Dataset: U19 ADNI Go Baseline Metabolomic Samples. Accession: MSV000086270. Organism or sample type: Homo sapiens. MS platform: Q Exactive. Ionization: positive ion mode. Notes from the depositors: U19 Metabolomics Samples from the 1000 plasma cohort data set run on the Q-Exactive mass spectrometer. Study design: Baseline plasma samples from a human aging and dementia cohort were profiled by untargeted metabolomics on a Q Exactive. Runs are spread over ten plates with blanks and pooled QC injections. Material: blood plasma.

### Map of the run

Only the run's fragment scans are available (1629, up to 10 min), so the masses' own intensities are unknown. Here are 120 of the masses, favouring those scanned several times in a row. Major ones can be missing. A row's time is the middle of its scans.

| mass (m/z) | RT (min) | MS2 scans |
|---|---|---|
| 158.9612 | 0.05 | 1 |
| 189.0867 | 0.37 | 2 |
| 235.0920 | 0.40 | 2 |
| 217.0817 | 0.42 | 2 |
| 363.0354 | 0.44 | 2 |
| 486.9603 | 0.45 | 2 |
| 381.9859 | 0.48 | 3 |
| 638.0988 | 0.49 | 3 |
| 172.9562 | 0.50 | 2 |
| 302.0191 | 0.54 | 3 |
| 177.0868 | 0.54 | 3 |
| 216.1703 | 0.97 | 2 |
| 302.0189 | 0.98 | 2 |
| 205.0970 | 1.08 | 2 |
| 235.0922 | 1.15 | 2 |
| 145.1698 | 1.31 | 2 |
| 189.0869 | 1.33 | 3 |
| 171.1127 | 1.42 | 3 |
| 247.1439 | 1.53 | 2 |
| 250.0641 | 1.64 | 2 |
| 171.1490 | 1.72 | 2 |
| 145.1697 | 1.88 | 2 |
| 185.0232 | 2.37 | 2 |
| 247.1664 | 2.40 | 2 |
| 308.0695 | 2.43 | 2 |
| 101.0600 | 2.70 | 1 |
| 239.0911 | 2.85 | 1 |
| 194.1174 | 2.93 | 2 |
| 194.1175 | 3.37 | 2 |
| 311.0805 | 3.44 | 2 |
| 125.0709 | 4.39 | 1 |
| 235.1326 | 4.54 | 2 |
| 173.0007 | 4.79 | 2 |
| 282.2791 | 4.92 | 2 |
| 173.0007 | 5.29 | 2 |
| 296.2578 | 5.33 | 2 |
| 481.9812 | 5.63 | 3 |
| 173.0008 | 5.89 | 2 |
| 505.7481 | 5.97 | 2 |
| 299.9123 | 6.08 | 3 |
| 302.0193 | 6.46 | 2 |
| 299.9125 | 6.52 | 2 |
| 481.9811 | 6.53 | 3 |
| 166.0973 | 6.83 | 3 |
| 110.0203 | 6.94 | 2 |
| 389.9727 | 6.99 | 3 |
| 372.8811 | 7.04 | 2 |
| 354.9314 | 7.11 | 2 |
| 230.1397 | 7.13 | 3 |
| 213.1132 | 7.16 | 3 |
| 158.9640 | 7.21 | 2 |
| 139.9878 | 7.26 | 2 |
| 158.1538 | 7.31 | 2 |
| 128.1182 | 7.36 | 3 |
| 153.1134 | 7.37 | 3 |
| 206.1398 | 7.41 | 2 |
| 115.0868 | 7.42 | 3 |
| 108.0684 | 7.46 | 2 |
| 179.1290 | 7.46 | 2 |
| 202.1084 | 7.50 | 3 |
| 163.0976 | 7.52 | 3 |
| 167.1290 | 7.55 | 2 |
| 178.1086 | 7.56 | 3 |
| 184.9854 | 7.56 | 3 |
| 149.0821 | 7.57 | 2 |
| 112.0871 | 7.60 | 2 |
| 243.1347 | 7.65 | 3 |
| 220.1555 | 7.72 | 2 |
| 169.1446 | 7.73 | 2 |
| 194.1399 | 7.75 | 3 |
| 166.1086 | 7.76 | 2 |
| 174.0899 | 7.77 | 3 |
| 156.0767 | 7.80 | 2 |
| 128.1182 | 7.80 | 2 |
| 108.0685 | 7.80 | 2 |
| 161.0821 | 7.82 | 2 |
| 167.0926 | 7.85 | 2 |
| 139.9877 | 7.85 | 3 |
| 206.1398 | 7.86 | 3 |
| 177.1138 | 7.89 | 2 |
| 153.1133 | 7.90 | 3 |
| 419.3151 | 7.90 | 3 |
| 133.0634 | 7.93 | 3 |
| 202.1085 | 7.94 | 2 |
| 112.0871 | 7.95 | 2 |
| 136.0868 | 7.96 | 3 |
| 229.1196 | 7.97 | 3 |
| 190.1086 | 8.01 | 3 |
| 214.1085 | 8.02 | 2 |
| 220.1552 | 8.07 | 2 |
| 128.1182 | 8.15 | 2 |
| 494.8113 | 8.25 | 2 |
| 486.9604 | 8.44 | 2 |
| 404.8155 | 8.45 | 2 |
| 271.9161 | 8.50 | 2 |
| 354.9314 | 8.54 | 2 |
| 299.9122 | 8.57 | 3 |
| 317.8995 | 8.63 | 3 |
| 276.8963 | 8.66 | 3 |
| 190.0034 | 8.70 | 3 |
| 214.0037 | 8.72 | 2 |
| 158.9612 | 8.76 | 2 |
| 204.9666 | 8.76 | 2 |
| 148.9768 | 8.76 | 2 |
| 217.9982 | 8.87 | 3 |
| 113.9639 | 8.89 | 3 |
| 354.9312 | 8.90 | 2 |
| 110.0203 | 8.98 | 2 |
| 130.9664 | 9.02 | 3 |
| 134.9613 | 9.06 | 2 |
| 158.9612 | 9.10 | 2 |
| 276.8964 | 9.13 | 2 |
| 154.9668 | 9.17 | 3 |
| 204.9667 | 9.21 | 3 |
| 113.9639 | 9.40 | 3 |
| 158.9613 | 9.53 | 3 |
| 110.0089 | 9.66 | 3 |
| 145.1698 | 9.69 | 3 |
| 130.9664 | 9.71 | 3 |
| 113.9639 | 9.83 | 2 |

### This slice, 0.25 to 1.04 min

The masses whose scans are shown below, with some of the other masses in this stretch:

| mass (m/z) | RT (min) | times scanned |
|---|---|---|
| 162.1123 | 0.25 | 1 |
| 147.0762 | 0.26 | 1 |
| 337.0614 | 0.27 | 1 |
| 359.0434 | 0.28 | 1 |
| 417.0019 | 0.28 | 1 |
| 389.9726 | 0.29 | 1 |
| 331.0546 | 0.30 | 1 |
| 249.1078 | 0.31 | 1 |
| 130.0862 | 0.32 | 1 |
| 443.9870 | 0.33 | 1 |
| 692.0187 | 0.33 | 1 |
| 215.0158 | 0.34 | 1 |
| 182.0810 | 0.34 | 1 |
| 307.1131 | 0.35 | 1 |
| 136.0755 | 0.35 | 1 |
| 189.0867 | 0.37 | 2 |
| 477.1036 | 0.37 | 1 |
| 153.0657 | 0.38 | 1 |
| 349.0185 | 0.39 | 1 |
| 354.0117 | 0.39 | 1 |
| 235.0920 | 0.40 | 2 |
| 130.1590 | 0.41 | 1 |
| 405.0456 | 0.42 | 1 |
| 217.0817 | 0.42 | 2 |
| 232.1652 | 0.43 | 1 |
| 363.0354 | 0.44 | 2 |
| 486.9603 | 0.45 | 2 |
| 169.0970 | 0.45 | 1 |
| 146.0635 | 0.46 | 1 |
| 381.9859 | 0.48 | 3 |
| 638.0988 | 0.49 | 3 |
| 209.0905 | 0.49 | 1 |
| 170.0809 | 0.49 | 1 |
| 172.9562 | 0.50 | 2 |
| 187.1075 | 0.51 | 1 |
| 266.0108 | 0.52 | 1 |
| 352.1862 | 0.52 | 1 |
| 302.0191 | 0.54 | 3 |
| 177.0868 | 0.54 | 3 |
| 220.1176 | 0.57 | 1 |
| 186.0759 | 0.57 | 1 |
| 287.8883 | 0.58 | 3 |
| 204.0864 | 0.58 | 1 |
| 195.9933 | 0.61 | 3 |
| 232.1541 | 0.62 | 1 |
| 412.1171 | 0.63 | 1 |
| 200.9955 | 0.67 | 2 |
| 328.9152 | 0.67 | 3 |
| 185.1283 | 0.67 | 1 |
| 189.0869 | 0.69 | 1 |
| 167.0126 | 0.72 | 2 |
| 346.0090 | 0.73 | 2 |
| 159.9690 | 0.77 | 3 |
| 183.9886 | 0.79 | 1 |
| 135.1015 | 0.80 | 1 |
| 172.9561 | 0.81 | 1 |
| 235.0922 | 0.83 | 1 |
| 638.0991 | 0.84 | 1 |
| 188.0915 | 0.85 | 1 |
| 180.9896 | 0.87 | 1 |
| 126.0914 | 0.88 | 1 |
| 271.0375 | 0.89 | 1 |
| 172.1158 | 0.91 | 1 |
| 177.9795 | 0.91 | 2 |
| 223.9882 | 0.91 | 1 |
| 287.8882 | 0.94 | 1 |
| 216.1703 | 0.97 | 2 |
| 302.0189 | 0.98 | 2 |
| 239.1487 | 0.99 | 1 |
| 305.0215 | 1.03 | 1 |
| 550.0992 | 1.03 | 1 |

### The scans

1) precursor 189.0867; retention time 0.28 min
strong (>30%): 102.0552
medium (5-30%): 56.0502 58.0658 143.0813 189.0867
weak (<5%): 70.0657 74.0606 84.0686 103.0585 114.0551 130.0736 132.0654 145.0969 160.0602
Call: The ion is C7H13N2O4+. Confidence 1.00. Likely class: Carboxylic acids and derivatives. Possibly formed in the source.
Peak formulas, by exact mass:
  56.0502 = C3H6N+
  58.0658 = C3H8N+
  70.0657 = C4H8N+
  102.0552 = C4H8NO2+ (C3H5NO2 lost)
  114.0551 = C5H8NO2+ (C2H5NO2 lost)
  143.0813 = C6H11N2O2+ (CH2O2 lost)
  189.0867 = precursor

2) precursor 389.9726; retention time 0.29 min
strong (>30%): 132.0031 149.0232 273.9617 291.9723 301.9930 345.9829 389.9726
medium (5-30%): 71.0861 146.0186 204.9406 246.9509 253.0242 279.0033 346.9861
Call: Neutral losses: CO2 to 345.9829. Low-mass fragments fit 149.0232 C8H5O3+, 71.0861 C5H11+. Commonly read as 149.0232 (phthalate), though other structures fit. Formula: undetermined. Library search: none.

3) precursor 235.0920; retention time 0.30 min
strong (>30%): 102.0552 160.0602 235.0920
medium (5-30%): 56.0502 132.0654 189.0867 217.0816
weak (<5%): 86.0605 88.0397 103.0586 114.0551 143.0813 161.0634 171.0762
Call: Likely Ethylenediaminetriacetic acid, O=C(O)CNCCN(CC(=O)O)CC(=O)O (C8H14N2O6, [M+H]+). Confidence 0.71.
Ranked candidates for C8H14N2O6 [M+H]+:
  Ethylenediaminetriacetic acid, O=C(O)CNCCN(CC(=O)O)CC(=O)O, p=0.71
  not listed, p=0.29
Peak formulas, by exact mass:
  56.0502 = C3H6N+
  102.0552 = C4H8NO2+ (piece *CCNCC(=O)O)
  132.0654 = C5H10NO3+
  160.0602 = C6H10NO4+ (piece *CCN(CC(=O)O)CC(=O)O)
  189.0867 = C7H13N2O4+ (CH2O2 lost)
  217.0816 = C8H13N2O5+ (H2O lost)
  235.0920 = precursor

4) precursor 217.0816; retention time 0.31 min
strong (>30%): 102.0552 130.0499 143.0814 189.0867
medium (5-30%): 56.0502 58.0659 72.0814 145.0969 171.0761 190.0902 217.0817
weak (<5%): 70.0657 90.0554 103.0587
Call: Comes out with scan 3, and together they fit one molecule, C8H14N2O6, as [M+H]+ there and [M+H-H2O]+ here. The ion is then C8H13N2O5+.
Peak formulas, by exact mass:
  56.0502 = C3H6N+
  58.0659 = C3H8N+
  70.0657 = C4H8N+
  72.0814 = C4H10N+
  90.0554 = C3H8NO2+
  102.0552 = C4H8NO2+
  130.0499 = C5H8NO3+ (C3H5NO2 lost)
  143.0814 = C6H11N2O2+ (C2H2O3 lost)
  145.0969 = C6H13N2O2+ (C2O3 lost)
  171.0761 = C7H11N2O3+ (CH2O2 lost)
  189.0867 = C7H13N2O4+ (CO lost)
  217.0817 = precursor

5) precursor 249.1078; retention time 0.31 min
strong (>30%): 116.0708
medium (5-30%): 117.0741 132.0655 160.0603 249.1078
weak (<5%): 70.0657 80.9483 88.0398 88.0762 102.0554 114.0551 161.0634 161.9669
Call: Likely formula C9H16N2O6 ([M+H]+, ion C9H17N2O6+). Confidence 0.99. Likely class: Carboxylic acids and derivatives.
Ranked candidates for C9H16N2O6 [M+H]+:
  2-[2-[bis(carboxymethyl)amino]ethyl-methylamino]acetic acid, CN(CCN(CC(=O)O)CC(=O)O)CC(=O)O, p=0.49
  CC(NCCN(CC(=O)O)CC(=O)O)C(=O)O (in silico), p=0.06
  not listed, p=0.45
Peak formulas, by exact mass:
  116.0708 = C5H10NO2+
  132.0655 = C5H10NO3+
  160.0603 = C6H10NO4+ (C3H7NO2 lost)
  249.1078 = precursor

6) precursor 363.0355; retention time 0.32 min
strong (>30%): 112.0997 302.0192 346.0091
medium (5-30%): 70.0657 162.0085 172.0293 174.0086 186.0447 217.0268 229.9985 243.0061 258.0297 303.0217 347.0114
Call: Neutral losses: NH3 to 346.0091. Formula candidates: C13H13N2NaO7P+ 0.70; C10H17KN2O8P+ 0.26. Top candidate: [M+Na]+ of C13H13N2O7P. If C13H13N2NaO7P+: fragments: 346.0091 C13H10NNaO7P+, 302.0192 C12H10NNaO5P+, 258.0297 C11H10NNaO3P+, 243.0061 C9H8O6P+, 229.9985 C9H6NNaO3P+, 217.0268 C8H10O5P+, 70.0657 C4H8N+. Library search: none.

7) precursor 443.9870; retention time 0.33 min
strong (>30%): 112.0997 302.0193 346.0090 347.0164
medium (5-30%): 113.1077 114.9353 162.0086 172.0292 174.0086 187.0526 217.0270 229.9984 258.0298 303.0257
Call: Low-mass fragments fit 113.1077 C6H13N2+. Formula: undetermined. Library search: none.

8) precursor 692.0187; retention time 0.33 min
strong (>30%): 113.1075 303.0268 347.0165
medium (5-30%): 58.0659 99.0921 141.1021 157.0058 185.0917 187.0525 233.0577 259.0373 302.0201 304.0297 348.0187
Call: Low-mass fragments fit 141.1021 C7H13N2O+, 113.1075 C6H13N2+, 99.0921 C5H11N2+. Formula: undetermined. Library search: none.

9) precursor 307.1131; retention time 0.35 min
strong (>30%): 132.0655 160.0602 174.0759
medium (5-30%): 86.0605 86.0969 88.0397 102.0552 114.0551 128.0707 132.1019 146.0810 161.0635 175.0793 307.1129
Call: Likely formula C11H18N2O8 ([M+H]+, ion C11H19N2O8+). Confidence 0.99. Likely class: Carboxylic acids and derivatives.
Ranked candidates for C11H18N2O8 [M+H]+:
  CC(C(=O)O)N(CCN(CC(=O)O)CC(=O)O)CC(=O)O, p=0.14
  COC(=O)CN(CCN(CC(=O)O)CC(=O)O)CC(=O)O (in silico), p=0.04
  CC(CN(CC(=O)O)CC(=O)O)N(CC(=O)O)CC(=O)O, p=0.03
  not listed, p=0.79
Peak formulas, by exact mass:
  86.0605 = C4H8NO+
  86.0969 = C5H12N+
  88.0397 = C3H6NO2+
  102.0552 = C4H8NO2+
  114.0551 = C5H8NO2+
  128.0707 = C6H10NO2+
  132.0655 = C5H10NO3+
  132.1019 = C6H14NO2+
  146.0810 = C6H12NO3+
  160.0602 = C6H10NO4+
  174.0759 = C7H12NO4+
  307.1129 = precursor

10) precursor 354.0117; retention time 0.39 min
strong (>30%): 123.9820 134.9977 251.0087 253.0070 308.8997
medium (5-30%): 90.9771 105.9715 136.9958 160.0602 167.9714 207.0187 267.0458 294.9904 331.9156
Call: Likely iron adduct ion: FeC10H15N2O7Na+. Confidence 0.53.

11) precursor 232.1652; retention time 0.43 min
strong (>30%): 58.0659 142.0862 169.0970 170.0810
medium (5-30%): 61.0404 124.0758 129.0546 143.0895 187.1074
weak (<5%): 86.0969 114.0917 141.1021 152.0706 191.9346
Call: Neutral losses: C2H7N to 187.1074. Low-mass fragments fit 142.0862 C7H12NO2+, 129.0546 C6H9O3+. Formula candidates: C10H22N3O3+ 0.20. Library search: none.

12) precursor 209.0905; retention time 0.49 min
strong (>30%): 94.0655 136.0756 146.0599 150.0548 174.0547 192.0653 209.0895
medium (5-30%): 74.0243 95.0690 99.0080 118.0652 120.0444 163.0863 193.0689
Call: Neutral losses: NH3 to 192.0653, H2O + NH3 to 174.0547, CH2O2 to 163.0863. Low-mass fragments fit 150.0548 C8H8NO2+, 146.0599 C9H8NO+, 136.0756 C8H10NO+, 118.0652 C8H8N+, 99.0080 C4H3O3+, 94.0655 C6H8N+. Commonly read as 136.0756 (tyrosine immonium), though other structures fit. Formula: undetermined. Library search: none.

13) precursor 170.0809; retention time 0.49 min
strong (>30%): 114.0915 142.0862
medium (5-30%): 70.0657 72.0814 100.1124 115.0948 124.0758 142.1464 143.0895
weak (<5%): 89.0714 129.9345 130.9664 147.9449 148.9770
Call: The ion is C8H12NO3+. Possibly formed in the source. Confidence 0.99.
Peak formulas, by exact mass:
  70.0657 = C4H8N+
  72.0814 = C4H10N+ (C4H2O3 lost)
  114.0915 = C6H12NO+ (C2O2 lost)
  124.0758 = C7H10NO+ (CH2O2 lost)
  142.0862 = C7H12NO2+ (CO lost)

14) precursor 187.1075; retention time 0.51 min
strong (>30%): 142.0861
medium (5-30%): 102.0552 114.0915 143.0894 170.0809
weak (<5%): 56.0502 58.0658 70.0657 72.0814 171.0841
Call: The ion is C8H15N2O3+. Confidence 1.00. Likely class: Carboxylic acids and derivatives. Possibly formed in the source.
Peak formulas, by exact mass:
  102.0552 = C4H8NO2+ (C4H7NO lost)
  114.0915 = C6H12NO+ (C2H3NO2 lost)
  142.0861 = C7H12NO2+ (CH3NO lost)
  170.0809 = C8H12NO3+ (NH3 lost)

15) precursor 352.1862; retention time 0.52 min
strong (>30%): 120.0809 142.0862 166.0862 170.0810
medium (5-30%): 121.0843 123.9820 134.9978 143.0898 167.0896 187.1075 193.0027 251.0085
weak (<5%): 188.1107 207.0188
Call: The ion is C17H26N3O5+. Confidence 0.95.
Peak formulas, by exact mass:
  120.0809 = C8H10N+
  142.0862 = C7H12NO2+
  166.0862 = C9H12NO2+
  170.0810 = C8H12NO3+
  187.1075 = C8H15N2O3+

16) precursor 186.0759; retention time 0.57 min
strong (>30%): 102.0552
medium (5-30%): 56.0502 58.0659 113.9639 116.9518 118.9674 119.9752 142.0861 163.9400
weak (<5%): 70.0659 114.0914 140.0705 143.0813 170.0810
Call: Ion formula probably C8H12NO4+. This ion alone may not settle the call. Confidence 0.83.
Peak formulas, by exact mass:
  56.0502 = C3H6N+
  58.0659 = C3H8N+
  70.0659 = C4H8N+
  102.0552 = C4H8NO2+ (C4H4O2 lost)
  142.0861 = C7H12NO2+ (CO2 lost)

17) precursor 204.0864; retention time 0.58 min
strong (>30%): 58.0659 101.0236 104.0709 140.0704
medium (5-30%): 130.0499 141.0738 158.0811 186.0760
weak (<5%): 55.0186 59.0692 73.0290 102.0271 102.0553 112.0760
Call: Likely formula C8H13NO5 ([M+H]+, ion C8H14NO5+). Confidence 0.96. Likely class: Carboxylic acids and derivatives.
Ranked candidates for C8H13NO5 [M+H]+:
  4-(1-carboxypropylamino)-4-oxobutanoic acid, CCC(NC(=O)CCC(=O)O)C(=O)O (in silico), p=0.20
  not listed, p=0.80
Peak formulas, by exact mass:
  55.0186 = C3H3O+
  58.0659 = C3H8N+
  73.0290 = C3H5O2+
  101.0236 = C4H5O3+
  104.0709 = C4H10NO2+
  130.0499 = C5H8NO3+ (C3H6O2 lost)
  140.0704 = C7H10NO2+ (CH2O2 + H2O lost)
  158.0811 = C7H12NO3+ (CH2O2 lost)
  186.0760 = C8H12NO4+ (H2O lost)

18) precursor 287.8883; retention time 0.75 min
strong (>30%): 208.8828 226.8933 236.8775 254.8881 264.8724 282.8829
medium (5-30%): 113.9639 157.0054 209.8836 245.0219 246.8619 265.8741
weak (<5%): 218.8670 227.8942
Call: Reads as inorganic or metal-containing ion. Confidence 0.80.

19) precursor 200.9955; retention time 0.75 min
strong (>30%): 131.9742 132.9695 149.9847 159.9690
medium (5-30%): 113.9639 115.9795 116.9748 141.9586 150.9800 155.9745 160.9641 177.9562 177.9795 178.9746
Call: Reads as inorganic or metal-containing ion. Confidence 0.80.

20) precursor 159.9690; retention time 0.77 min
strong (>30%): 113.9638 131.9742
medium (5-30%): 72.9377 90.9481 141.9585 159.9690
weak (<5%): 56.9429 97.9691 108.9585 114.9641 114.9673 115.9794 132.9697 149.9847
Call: Reads as inorganic or metal-containing ion. Confidence 0.80.

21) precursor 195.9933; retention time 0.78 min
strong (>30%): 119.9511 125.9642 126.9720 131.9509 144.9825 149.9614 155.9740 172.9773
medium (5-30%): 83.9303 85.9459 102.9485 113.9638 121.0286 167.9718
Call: Reads as inorganic or metal-containing ion. Confidence 0.80.

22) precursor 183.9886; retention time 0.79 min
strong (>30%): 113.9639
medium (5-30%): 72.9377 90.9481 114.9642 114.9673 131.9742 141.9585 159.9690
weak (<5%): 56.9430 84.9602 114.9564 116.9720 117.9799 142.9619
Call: Reads as inorganic or metal-containing ion. Confidence 0.80.

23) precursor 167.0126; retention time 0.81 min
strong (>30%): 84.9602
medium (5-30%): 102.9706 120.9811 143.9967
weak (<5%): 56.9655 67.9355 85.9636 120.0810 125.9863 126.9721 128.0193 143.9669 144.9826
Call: Reads as inorganic or metal-containing ion. Confidence 0.80.

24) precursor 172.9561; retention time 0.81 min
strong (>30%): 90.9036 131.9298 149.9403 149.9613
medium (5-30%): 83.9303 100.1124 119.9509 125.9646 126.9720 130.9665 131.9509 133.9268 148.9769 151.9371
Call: Reads as inorganic or metal-containing ion. A better scan would help confirm this. Confidence 0.78.

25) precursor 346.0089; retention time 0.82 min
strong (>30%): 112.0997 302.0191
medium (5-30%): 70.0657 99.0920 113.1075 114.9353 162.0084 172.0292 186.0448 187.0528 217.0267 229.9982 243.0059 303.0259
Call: Neutral losses: CO2 to 302.0191. Low-mass fragments fit 113.1075 C6H13N2+, 99.0920 C5H11N2+. Formula: undetermined. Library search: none.

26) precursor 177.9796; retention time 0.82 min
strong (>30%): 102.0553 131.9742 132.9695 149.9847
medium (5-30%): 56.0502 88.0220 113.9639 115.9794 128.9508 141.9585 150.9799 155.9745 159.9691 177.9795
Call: Reads as inorganic or metal-containing ion. Confidence 0.80.

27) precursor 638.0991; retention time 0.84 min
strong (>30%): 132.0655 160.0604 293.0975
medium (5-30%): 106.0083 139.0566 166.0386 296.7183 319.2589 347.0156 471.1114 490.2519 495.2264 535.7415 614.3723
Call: Low-mass fragments fit 160.0604 C6H10NO4+, 132.0655 C5H10NO3+. Formula: undetermined. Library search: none.

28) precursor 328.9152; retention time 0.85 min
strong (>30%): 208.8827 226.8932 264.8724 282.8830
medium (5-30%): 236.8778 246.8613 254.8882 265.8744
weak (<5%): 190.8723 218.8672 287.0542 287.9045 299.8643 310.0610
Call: Reads as inorganic or metal-containing ion. Confidence 0.80.

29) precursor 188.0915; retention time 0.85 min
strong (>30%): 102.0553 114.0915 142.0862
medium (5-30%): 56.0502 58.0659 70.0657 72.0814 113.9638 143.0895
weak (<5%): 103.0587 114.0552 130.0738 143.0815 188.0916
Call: Likely formula C8H13NO4 ([M+H]+, ion C8H14NO4+). Confidence 0.83. Likely class: Carboxylic acids and derivatives.
Peak formulas, by exact mass:
  56.0502 = C3H6N+
  58.0659 = C3H8N+
  70.0657 = C4H8N+
  72.0814 = C4H10N+
  102.0553 = C4H8NO2+ (C4H6O2 lost)
  114.0915 = C6H12NO+ (C2H2O3 lost)
  142.0862 = C7H12NO2+ (CH2O2 lost)
  188.0916 = precursor

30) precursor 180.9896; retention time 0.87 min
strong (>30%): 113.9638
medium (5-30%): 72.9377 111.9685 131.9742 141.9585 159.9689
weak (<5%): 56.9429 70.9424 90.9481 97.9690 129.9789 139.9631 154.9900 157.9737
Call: Reads as inorganic or metal-containing ion. Confidence 0.80.

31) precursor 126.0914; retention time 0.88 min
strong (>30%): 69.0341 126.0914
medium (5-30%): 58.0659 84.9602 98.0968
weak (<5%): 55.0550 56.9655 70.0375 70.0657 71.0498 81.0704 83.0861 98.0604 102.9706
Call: The ion is C7H12NO+. Confidence 1.00.
Peak formulas, by exact mass:
  55.0550 = C4H7+ (C3H5NO lost)
  58.0659 = C3H8N+ (C4H4O lost)
  69.0341 = C4H5O+ (C3H7N lost)
  83.0861 = C6H11+ (HNCO lost)
  98.0604 = C5H8NO+ (C2H4 lost)
  98.0968 = C6H12N+ (CO lost)
  126.0914 = precursor

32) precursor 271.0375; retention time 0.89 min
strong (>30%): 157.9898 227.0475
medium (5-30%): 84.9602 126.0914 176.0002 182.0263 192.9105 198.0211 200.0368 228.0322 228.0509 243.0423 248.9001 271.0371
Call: Neutral losses: CO to 243.0423, CO2 to 227.0475. Formula: undetermined. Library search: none.

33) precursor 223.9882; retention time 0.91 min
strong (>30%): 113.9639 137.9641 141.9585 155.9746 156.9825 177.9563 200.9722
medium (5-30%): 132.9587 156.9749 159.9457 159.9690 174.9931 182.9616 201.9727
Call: Reads as inorganic or metal-containing ion. Confidence 0.80.

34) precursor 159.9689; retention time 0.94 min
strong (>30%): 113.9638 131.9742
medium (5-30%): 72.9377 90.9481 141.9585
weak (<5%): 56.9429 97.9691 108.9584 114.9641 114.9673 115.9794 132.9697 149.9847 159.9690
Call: Reads as inorganic or metal-containing ion. Confidence 0.80.

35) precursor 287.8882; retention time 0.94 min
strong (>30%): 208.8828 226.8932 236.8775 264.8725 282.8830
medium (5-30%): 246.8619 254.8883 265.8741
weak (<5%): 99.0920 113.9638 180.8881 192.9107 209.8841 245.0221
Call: Reads as inorganic or metal-containing ion. Confidence 0.80.

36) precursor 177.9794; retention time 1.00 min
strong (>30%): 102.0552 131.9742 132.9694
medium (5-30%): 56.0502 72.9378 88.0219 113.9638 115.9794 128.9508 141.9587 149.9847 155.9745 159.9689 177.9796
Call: Reads as inorganic or metal-containing ion. Confidence 0.80.

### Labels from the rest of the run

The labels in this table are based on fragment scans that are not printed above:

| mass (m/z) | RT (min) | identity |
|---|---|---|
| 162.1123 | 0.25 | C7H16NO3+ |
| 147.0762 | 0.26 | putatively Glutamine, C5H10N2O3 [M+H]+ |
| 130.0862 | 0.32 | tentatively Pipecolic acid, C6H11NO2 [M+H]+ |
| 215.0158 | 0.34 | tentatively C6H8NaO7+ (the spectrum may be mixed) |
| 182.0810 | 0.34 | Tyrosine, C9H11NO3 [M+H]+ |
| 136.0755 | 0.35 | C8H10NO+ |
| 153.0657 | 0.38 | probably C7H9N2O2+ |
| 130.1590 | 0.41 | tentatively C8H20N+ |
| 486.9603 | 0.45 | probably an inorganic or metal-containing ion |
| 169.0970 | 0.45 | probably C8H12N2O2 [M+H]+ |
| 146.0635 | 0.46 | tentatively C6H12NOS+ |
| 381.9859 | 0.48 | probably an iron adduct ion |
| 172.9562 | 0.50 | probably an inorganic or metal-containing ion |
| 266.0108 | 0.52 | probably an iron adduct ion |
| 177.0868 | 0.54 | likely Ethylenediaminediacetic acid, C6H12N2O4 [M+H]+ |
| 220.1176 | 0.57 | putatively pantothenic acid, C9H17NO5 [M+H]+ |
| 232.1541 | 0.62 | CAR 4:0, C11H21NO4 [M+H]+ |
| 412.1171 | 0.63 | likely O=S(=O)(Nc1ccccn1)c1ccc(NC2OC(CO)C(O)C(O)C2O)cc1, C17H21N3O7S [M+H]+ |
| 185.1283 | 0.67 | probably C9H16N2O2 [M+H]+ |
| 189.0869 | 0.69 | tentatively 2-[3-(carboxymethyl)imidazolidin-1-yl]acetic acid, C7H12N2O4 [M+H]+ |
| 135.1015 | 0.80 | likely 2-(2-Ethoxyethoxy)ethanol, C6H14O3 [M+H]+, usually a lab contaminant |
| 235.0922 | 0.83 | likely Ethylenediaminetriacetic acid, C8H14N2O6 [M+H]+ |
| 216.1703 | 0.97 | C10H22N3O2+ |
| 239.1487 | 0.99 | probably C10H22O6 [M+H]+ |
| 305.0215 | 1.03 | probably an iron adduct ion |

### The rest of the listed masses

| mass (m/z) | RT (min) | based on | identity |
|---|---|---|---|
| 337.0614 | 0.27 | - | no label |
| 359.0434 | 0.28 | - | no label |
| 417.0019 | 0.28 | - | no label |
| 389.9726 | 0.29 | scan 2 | no label |
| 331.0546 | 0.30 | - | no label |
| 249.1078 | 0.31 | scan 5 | probably C9H16N2O6 [M+H]+ |
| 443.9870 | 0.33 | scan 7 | no label |
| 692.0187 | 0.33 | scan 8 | no label |
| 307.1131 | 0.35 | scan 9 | probably C11H18N2O8 [M+H]+ |
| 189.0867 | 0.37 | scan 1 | C7H13N2O4+ |
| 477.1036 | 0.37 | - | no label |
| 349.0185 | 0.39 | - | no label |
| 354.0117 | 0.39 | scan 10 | probably an iron adduct ion |
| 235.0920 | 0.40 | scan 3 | likely Ethylenediaminetriacetic acid, C8H14N2O6 [M+H]+ |
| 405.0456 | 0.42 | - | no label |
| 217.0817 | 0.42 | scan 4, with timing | probably [M+H-H2O]+ of the molecule that gives 235.0920 (likely Ethylenediaminetriacetic acid) |
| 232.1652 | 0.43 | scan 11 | no label |
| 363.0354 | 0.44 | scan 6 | no label |
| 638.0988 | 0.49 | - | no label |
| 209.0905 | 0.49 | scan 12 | no label |
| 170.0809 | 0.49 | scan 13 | C8H12NO3+ |
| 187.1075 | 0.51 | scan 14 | C8H15N2O3+ |
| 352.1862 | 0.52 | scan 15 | C17H26N3O5+ |
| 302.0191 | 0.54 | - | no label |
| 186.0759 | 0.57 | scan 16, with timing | probably [M+H-H2O]+ of the molecule that gives 204.0864 (C8H13NO5) |
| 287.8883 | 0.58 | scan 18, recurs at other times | probably an inorganic or metal-containing ion (perhaps background, or a peak's tail) |
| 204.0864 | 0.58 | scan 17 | probably C8H13NO5 [M+H]+ |
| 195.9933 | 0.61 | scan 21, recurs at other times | probably an inorganic or metal-containing ion (perhaps background, or a peak's tail) |
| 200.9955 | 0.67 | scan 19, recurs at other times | probably an inorganic or metal-containing ion (perhaps background, or a peak's tail) |
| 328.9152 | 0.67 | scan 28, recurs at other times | probably an inorganic or metal-containing ion (perhaps background, or a peak's tail) |
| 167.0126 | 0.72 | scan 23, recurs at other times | probably an inorganic or metal-containing ion (perhaps background, or a peak's tail) |
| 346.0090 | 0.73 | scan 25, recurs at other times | no label (perhaps background, or a peak's tail) |
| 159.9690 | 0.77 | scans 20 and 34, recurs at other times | probably an inorganic or metal-containing ion (perhaps background, or a peak's tail) |
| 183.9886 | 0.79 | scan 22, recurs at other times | probably an inorganic or metal-containing ion (perhaps background, or a peak's tail) |
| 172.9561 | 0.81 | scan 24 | probably an inorganic or metal-containing ion |
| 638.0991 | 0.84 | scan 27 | no label |
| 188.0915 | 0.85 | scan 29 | probably C8H13NO4 [M+H]+ |
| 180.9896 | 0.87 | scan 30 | probably an inorganic or metal-containing ion |
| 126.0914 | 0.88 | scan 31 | C7H12NO+ |
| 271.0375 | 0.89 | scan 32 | no label |
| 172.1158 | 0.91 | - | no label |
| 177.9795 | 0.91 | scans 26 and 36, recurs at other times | probably an inorganic or metal-containing ion (perhaps background, or a peak's tail) |
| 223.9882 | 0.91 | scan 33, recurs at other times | probably an inorganic or metal-containing ion (perhaps background, or a peak's tail) |
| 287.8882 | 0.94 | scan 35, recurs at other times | probably an inorganic or metal-containing ion (perhaps background, or a peak's tail) |
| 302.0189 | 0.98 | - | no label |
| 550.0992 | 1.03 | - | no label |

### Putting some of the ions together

- At 0.40 min, 2 masses probably come from one molecule, likely Ethylenediaminetriacetic acid (C8H14N2O6): 235.0920 [M+H]+ and 217.0817 [M+H-H2O]+.
- At 0.58 min, 2 masses probably come from one molecule, C8H13NO5: 204.0864 [M+H]+ and 186.0759 [M+H-H2O]+.